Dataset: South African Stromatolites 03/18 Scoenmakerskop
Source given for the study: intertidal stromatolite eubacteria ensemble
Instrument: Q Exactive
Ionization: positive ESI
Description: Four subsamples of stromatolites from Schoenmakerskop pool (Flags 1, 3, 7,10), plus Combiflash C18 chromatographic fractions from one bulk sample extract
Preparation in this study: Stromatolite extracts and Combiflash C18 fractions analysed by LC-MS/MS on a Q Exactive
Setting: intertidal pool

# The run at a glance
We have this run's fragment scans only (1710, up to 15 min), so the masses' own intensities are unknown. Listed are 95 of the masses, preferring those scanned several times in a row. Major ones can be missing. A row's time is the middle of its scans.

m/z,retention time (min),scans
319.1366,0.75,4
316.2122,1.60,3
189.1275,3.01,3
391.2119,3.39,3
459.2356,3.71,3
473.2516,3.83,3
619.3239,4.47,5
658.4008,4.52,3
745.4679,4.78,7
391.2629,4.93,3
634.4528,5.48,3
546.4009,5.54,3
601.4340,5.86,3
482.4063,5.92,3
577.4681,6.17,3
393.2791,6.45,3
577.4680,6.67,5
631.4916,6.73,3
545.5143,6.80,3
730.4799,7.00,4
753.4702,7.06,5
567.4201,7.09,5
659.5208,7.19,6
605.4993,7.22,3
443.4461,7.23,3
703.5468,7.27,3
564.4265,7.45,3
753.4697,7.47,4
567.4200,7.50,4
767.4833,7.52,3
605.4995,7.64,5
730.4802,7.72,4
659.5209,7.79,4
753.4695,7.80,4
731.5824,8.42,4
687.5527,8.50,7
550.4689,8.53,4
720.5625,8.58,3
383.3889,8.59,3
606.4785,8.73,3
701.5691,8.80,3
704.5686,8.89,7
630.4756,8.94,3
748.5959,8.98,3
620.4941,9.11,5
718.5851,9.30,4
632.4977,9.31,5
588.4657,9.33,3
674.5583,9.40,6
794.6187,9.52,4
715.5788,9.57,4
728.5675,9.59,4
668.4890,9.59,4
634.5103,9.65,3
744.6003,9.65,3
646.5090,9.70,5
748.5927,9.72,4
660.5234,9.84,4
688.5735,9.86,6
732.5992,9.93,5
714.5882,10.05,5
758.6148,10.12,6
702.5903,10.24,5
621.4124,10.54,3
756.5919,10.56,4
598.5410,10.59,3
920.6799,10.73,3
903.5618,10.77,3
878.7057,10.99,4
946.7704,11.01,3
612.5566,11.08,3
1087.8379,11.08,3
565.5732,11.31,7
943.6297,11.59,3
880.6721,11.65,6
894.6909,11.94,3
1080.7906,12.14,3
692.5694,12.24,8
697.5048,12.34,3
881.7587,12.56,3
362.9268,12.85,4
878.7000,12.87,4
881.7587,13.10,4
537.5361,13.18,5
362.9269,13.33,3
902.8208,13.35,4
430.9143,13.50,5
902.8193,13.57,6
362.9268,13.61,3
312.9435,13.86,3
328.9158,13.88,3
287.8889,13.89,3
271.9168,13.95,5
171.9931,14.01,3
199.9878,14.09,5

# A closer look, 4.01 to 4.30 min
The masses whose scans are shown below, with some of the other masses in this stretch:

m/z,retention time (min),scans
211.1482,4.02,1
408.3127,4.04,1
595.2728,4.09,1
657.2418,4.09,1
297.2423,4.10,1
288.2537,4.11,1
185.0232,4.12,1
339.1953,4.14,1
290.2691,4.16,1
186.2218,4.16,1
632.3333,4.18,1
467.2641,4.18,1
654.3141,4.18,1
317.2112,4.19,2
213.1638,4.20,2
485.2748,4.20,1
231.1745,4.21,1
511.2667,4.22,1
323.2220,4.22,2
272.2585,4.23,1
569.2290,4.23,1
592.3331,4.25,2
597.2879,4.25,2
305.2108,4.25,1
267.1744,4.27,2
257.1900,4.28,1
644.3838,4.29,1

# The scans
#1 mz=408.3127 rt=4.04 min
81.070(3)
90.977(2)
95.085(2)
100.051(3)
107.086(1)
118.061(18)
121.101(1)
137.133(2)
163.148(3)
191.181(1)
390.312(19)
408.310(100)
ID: Low-mass fragments fit 163.148 C12H19+, 137.133 C10H17+, 107.086 C8H11+, 100.051 C3H6N3O+, 95.085 C7H11+, 81.070 C6H9+. No formula scored well. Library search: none.

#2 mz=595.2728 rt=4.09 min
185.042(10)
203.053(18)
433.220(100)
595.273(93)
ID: C28H44NaO12+; most likely C28H44O12 as [M+Na]+. No structure assigned.
Assigned peaks: 185.042 C6H10NaO5+; 203.053 C6H12NaO6+; 433.220 C22H34NaO7+; 595.273 C28H44NaO12+ (precursor)

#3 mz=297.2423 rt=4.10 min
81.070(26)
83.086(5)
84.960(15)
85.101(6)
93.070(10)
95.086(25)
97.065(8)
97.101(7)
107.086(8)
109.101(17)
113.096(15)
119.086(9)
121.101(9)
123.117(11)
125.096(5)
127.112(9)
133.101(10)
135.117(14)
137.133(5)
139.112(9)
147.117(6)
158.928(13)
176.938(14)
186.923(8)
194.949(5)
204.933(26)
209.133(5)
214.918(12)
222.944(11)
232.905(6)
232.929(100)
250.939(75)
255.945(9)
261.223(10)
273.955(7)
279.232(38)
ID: Ion formula C18H33O3+; adduct and structure open. Some main peaks are unassigned, so the spectrum may be mixed.

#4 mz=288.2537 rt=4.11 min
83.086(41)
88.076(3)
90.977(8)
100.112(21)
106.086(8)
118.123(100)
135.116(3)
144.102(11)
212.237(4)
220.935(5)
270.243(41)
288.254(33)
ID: C16H34NO3+; most likely C16H33NO3 as [M+H]+. No structure assigned. Class: Fatty Acyls.
Assigned peaks: 83.086 C6H11+; 100.112 C6H14N+; 106.086 C4H12NO2+; 118.123 C6H16NO+; 144.102 C7H14NO2+; 270.243 C16H32NO2+; 288.254 C16H34NO3+ (precursor)

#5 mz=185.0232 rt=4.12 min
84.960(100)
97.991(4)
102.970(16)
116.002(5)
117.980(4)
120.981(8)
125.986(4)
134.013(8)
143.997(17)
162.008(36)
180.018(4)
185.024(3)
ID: Reads as calcium adduct ion (CaC5H9N2O3+).

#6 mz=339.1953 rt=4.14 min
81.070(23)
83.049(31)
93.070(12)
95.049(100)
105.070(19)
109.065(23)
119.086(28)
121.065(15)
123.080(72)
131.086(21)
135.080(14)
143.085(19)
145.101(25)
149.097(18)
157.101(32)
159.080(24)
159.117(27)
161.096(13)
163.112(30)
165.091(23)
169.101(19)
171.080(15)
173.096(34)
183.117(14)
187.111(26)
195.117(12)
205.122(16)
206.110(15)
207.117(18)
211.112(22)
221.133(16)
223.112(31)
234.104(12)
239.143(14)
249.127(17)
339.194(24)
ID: Ion formula C22H27O3+; adduct and structure open.
Assigned peaks: 81.070 C6H9+; 83.049 C5H7O+; 93.070 C7H9+; 95.049 C6H7O+; 105.070 C8H9+; 109.065 C7H9O+; 119.086 C9H11+; 121.065 C8H9O+; 123.080 C8H11O+; 131.086 C10H11+; 135.080 C9H11O+; 143.085 C11H11+; 145.101 C11H13+; 149.097 C10H13O+; 157.101 C12H13+; 159.080 C11H11O+; 159.117 C12H15+; 161.096 C11H13O+; 163.112 C11H15O+; 165.091 C10H13O2+; 169.101 C13H13+; 171.080 C12H11O+; 173.096 C12H13O+; 183.117 C14H15+; 187.111 C13H15O+; 195.117 C15H15+; 205.122 C13H17O2+; 206.110 C16H14+•; 207.117 C16H15+; 211.112 C15H15O+; 221.133 C17H17+; 223.112 C16H15O+; 234.104 C17H14O+•; 239.143 C17H19O+; 249.127 C18H17O+; 339.194 C22H27O3+ (precursor)

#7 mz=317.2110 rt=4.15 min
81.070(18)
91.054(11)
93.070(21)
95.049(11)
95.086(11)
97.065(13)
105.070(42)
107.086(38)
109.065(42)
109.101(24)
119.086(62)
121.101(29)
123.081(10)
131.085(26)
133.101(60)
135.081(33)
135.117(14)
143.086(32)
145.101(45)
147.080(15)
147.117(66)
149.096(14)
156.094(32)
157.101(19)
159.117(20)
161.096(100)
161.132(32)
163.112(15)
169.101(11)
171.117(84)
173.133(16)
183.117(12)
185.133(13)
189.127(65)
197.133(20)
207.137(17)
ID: C20H29O3+; most likely C20H28O3 as [M+H]+. No structure assigned.
Assigned peaks: 81.070 C6H9+; 91.054 C7H7+; 93.070 C7H9+; 95.049 C6H7O+; 95.086 C7H11+; 97.065 C6H9O+; 105.070 C8H9+; 107.086 C8H11+; 109.065 C7H9O+; 109.101 C8H13+; 119.086 C9H11+; 123.081 C8H11O+; 131.085 C10H11+; 133.101 C10H13+; 135.081 C9H11O+; 135.117 C10H15+; 143.086 C11H11+; 145.101 C11H13+; 147.080 C10H11O+; 147.117 C11H15+; 149.096 C10H13O+; 156.094 C12H12+•; 157.101 C12H13+; 159.117 C12H15+; 161.096 C11H13O+; 161.132 C12H17+; 163.112 C11H15O+; 169.101 C13H13+; 171.117 C13H15+; 173.133 C13H17+; 183.117 C14H15+; 185.133 C14H17+; 189.127 C13H17O+; 197.133 C15H17+; 207.137 C13H19O2+

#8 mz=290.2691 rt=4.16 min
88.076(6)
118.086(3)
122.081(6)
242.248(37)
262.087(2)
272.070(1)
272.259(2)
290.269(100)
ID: C16H36NO3+; most likely C16H35NO3 as [M+H]+. No structure assigned. Class: Organonitrogen compounds.
Assigned peaks: 88.076 C4H10NO+; 118.086 C5H12NO2+; 122.081 C4H12NO3+; 242.248 C15H32NO+; 272.259 C16H34NO2+; 290.269 C16H36NO3+ (precursor)

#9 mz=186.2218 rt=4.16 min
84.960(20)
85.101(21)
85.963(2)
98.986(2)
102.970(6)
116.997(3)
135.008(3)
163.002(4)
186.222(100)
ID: Ion formula C12H28N+; adduct and structure open.

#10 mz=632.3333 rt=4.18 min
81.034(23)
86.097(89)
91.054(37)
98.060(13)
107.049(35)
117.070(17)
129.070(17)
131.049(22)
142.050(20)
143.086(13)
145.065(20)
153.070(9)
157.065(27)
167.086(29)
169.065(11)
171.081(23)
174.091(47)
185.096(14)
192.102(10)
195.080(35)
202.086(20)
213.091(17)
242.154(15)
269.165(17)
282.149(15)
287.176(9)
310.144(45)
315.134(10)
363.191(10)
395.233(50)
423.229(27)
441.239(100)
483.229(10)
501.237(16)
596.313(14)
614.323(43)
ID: Losses from the precursor: H2O to 614.323, 2 H2O to 596.313. Ranked ion formulas (unconfirmed): C34H51NO8P+, score 0.65; C36H46N3O7+, score 0.34. If right, neutral C34H50NO8P, [M+H]+. If C34H51NO8P+: fragment formulas: 614.323 C34H49NO7P+, 596.313 C34H47NO6P+, 483.229 C28H36O5P+, 441.239 C23H38O6P+, 423.229 C23H36O5P+, 395.233 C22H36O4P+, 310.144 C19H20NO3+, 287.176 C15H28O3P+, 282.149 C18H20NO2+, 242.154 C16H20NO+, 213.091 C14H13O2+, 202.086 C12H12NO2+, 195.080 C14H11O+, 192.102 C11H14NO2+, 185.096 C13H13O+, 174.091 C11H12NO+, 171.081 C12H11O+, 169.065 C12H9O+, 167.086 C13H11+, 157.065 C11H9O+, 153.070 C12H9+, 145.065 C10H9O+, 143.086 C11H11+, 142.050 C6H8NO3+, 131.049 C9H7O+, 129.070 C10H9+, 117.070 C9H9+, 107.049 C7H7O+, 98.060 C5H8NO+, 91.054 C7H7+, 86.097 C5H12N+, 81.034 C5H5O+. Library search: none.

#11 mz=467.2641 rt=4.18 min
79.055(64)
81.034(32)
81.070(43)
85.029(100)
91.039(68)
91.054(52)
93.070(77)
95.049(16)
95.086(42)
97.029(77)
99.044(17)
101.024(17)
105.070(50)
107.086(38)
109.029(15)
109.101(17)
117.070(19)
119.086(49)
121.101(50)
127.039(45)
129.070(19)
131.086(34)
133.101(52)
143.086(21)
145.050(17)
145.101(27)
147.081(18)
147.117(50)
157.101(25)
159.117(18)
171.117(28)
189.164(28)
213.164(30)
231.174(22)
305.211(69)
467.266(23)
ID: Probably MGMG 16:4, C25H40O9, as [M+H-H2O]+.
Assigned peaks: 79.055 C6H7+; 81.034 C5H5O+; 81.070 C6H9+; 85.029 C4H5O2+; 91.039 C3H7O3+; 91.054 C7H7+; 93.070 C7H9+; 95.049 C6H7O+; 95.086 C7H11+; 97.029 C5H5O2+; 99.044 C5H7O2+; 101.024 C4H5O3+; 105.070 C8H9+; 107.086 C8H11+; 109.029 C6H5O2+; 109.101 C8H13+; 117.070 C9H9+; 119.086 C9H11+; 127.039 C6H7O3+; 129.070 C10H9+; 131.086 C10H11+; 133.101 C10H13+; 143.086 C11H11+; 145.050 C6H9O4+; 145.101 C11H13+; 147.081 C10H11O+; 147.117 C11H15+; 157.101 C12H13+; 159.117 C12H15+; 171.117 C13H15+; 189.164 C14H21+; 213.164 C16H21+; 231.174 C16H23O+; 305.211 C19H29O3+; 467.266 C25H39O8+ (precursor)

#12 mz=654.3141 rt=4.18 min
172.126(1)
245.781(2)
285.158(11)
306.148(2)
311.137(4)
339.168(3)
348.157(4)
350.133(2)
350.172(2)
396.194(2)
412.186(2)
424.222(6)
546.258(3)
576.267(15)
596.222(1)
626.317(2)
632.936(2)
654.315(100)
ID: Losses from the precursor: CO to 626.317, C6H6 to 576.267. No formula scored well. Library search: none.

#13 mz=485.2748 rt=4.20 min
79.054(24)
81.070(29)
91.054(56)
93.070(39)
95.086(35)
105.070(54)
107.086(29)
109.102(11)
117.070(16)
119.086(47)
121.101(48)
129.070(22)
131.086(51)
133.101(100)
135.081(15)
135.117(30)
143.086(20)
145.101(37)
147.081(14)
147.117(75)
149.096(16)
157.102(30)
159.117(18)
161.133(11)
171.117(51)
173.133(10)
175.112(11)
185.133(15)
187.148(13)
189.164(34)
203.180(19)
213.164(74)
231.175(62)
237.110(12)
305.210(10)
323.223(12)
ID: A weak lead: MGMG 16:4, C25H40O9, [M+H]+.
Assigned peaks: 79.054 C6H7+; 81.070 C6H9+; 91.054 C7H7+; 93.070 C7H9+; 95.086 C7H11+; 105.070 C8H9+; 107.086 C8H11+; 109.102 C8H13+; 117.070 C9H9+; 119.086 C9H11+; 129.070 C10H9+; 131.086 C10H11+; 133.101 C10H13+; 135.081 C9H11O+; 135.117 C10H15+; 143.086 C11H11+; 145.101 C11H13+; 147.081 C10H11O+; 147.117 C11H15+; 149.096 C10H13O+; 157.102 C12H13+; 159.117 C12H15+; 161.133 C12H17+; 171.117 C13H15+; 173.133 C13H17+; 175.112 C12H15O+; 185.133 C14H17+; 187.148 C14H19+; 189.164 C14H21+; 203.180 C15H23+; 213.164 C16H21+; 231.175 C16H23O+; 305.210 C19H29O3+; 323.223 C19H31O4+

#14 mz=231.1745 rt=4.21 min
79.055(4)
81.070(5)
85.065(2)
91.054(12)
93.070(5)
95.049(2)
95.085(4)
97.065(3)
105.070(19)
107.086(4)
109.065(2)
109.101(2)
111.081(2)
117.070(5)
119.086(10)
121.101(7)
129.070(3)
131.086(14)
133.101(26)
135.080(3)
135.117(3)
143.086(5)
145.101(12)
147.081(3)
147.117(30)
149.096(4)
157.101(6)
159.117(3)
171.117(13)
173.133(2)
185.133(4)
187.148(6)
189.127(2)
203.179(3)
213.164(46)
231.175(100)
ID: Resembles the [M+H-2H2O]+ spectrum of 5-hydroxyculmorin (CC1(C)C(O)CCC2(C)C3C(O)CC2(C)C(O)C31, m/z 219.1743); the precursor differs by +C. That gives C16H23O+. Treat the relationship as a lead only.
Assigned peaks: 79.055 C6H7+; 81.070 C6H9+; 85.065 C5H9O+; 91.054 C7H7+; 93.070 C7H9+; 95.049 C6H7O+; 95.085 C7H11+; 97.065 C6H9O+; 105.070 C8H9+; 107.086 C8H11+; 109.065 C7H9O+; 109.101 C8H13+; 111.081 C7H11O+; 117.070 C9H9+; 119.086 C9H11+; 129.070 C10H9+; 131.086 C10H11+; 133.101 C10H13+; 135.080 C9H11O+; 135.117 C10H15+; 143.086 C11H11+; 145.101 C11H13+; 147.081 C10H11O+; 147.117 C11H15+; 149.096 C10H13O+; 157.101 C12H13+; 159.117 C12H15+; 171.117 C13H15+; 173.133 C13H17+; 185.133 C14H17+; 187.148 C14H19+; 189.127 C13H17O+; 203.179 C15H23+; 213.164 C16H21+; 231.175 C16H23O+ (precursor)

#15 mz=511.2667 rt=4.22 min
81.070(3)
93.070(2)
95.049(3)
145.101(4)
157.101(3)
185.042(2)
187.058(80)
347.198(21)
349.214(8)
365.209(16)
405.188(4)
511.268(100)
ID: C28H40NaO7+; most likely C28H40O7 as [M+Na]+. No structure assigned.
Assigned peaks: 95.049 C6H7O+; 145.101 C11H13+; 187.058 C6H12NaO5+; 347.198 C22H28NaO2+; 349.214 C22H30NaO2+; 365.209 C22H30NaO3+; 405.188 C20H30NaO7+; 511.268 C28H40NaO7+ (precursor)

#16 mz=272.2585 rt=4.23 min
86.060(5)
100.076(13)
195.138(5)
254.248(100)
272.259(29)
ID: C16H34NO2+; most likely C16H33NO2 as [M+H]+. No structure assigned.
Assigned peaks: 86.060 C4H8NO+; 100.076 C5H10NO+; 254.248 C16H32NO+; 272.259 C16H34NO2+ (precursor)
Structure candidates for C16H33NO2 [M+H]+, most likely first: CCCCCCCCCCCCN1CCOC(O)C1 (in silico) 11%; not listed 89%

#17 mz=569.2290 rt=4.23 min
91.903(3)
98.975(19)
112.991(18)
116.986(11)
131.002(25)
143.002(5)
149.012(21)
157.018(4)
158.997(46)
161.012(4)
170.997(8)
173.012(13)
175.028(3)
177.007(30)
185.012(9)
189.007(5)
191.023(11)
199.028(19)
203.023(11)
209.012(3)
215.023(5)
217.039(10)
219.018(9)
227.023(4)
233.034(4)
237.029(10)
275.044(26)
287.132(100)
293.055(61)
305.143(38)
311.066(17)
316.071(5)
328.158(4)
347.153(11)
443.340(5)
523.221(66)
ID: Ranked ion formulas (unconfirmed): C24H43O11P2+, score 0.16. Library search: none.

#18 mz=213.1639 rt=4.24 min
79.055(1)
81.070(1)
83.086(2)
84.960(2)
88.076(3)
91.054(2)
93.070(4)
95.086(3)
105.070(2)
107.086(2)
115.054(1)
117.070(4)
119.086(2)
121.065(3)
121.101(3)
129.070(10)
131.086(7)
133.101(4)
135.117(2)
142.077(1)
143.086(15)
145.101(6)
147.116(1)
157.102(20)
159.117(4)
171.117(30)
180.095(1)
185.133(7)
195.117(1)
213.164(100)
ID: Ion formula C16H21+; adduct and structure open.
Assigned peaks: 79.055 C6H7+; 81.070 C6H9+; 83.086 C6H11+; 91.054 C7H7+; 93.070 C7H9+; 95.086 C7H11+; 105.070 C8H9+; 107.086 C8H11+; 117.070 C9H9+; 119.086 C9H11+; 129.070 C10H9+; 131.086 C10H11+; 133.101 C10H13+; 135.117 C10H15+; 143.086 C11H11+; 145.101 C11H13+; 157.102 C12H13+; 159.117 C12H15+; 171.117 C13H15+; 185.133 C14H17+; 213.164 C16H21+ (precursor)

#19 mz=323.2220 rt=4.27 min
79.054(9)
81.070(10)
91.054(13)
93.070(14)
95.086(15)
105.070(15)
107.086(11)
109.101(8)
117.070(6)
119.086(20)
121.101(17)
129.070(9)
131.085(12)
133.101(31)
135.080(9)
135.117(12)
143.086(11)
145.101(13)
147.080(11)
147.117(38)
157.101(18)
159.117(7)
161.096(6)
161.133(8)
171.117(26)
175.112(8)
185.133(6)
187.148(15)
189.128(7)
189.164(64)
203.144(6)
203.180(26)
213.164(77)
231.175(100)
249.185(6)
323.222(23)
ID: Ion formula C19H31O4+; adduct and structure open.
Assigned peaks: 79.054 C6H7+; 81.070 C6H9+; 91.054 C7H7+; 93.070 C7H9+; 95.086 C7H11+; 105.070 C8H9+; 107.086 C8H11+; 109.101 C8H13+; 117.070 C9H9+; 119.086 C9H11+; 129.070 C10H9+; 131.085 C10H11+; 133.101 C10H13+; 135.080 C9H11O+; 135.117 C10H15+; 143.086 C11H11+; 145.101 C11H13+; 147.080 C10H11O+; 147.117 C11H15+; 157.101 C12H13+; 159.117 C12H15+; 161.096 C11H13O+; 161.133 C12H17+; 171.117 C13H15+; 175.112 C12H15O+; 187.148 C14H19+; 189.128 C13H17O+; 189.164 C14H21+; 203.144 C14H19O+; 203.180 C15H23+; 213.164 C16H21+; 231.175 C16H23O+; 249.185 C16H25O2+; 323.222 C19H31O4+ (precursor)

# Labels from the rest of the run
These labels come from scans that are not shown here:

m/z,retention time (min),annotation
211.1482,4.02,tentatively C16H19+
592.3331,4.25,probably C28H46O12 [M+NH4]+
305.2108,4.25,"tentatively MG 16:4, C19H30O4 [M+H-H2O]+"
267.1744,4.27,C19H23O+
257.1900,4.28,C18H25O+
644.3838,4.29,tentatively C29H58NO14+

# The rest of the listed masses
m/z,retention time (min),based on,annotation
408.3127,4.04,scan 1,unknown
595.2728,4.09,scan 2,probably C28H44O12 [M+Na]+
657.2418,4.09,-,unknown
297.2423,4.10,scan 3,probably C18H33O3+ (the spectrum may be mixed)
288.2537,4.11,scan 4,probably C16H33NO3 [M+H]+
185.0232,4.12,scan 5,probably a calcium adduct ion
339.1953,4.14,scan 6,C22H27O3+
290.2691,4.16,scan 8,probably C16H35NO3 [M+H]+
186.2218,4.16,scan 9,probably C12H28N+
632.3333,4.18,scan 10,unknown
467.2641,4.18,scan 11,"likely MGMG 16:4, C25H40O9 [M+H-H2O]+"
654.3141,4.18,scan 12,unknown
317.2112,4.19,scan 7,probably C20H28O3 [M+H]+
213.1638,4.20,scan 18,C16H21+
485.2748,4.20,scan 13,"tentatively MGMG 16:4, C25H40O9 [M+H]+"
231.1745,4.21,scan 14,C16H23O+
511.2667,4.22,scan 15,probably C28H40O7 [M+Na]+
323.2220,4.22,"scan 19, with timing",probably [M+H]+ of the molecule that gives 305.2108 (tentatively MG 16:4)
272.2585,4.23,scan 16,probably C16H33NO2 [M+H]+
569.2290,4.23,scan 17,unknown
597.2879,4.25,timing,probably [M+Na]+ of the molecule that gives 592.3331 (C28H46O12)

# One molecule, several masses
- At 4.25 min, 2 masses probably come from one molecule, C28H46O12: 592.3331 [M+NH4]+ and 597.2879 [M+Na]+.
- At 4.25 min, 2 masses probably come from one molecule, tentatively MG 16:4 (C19H30O4): 305.2108 [M+H-H2O]+ and 323.2220 [M+H]+.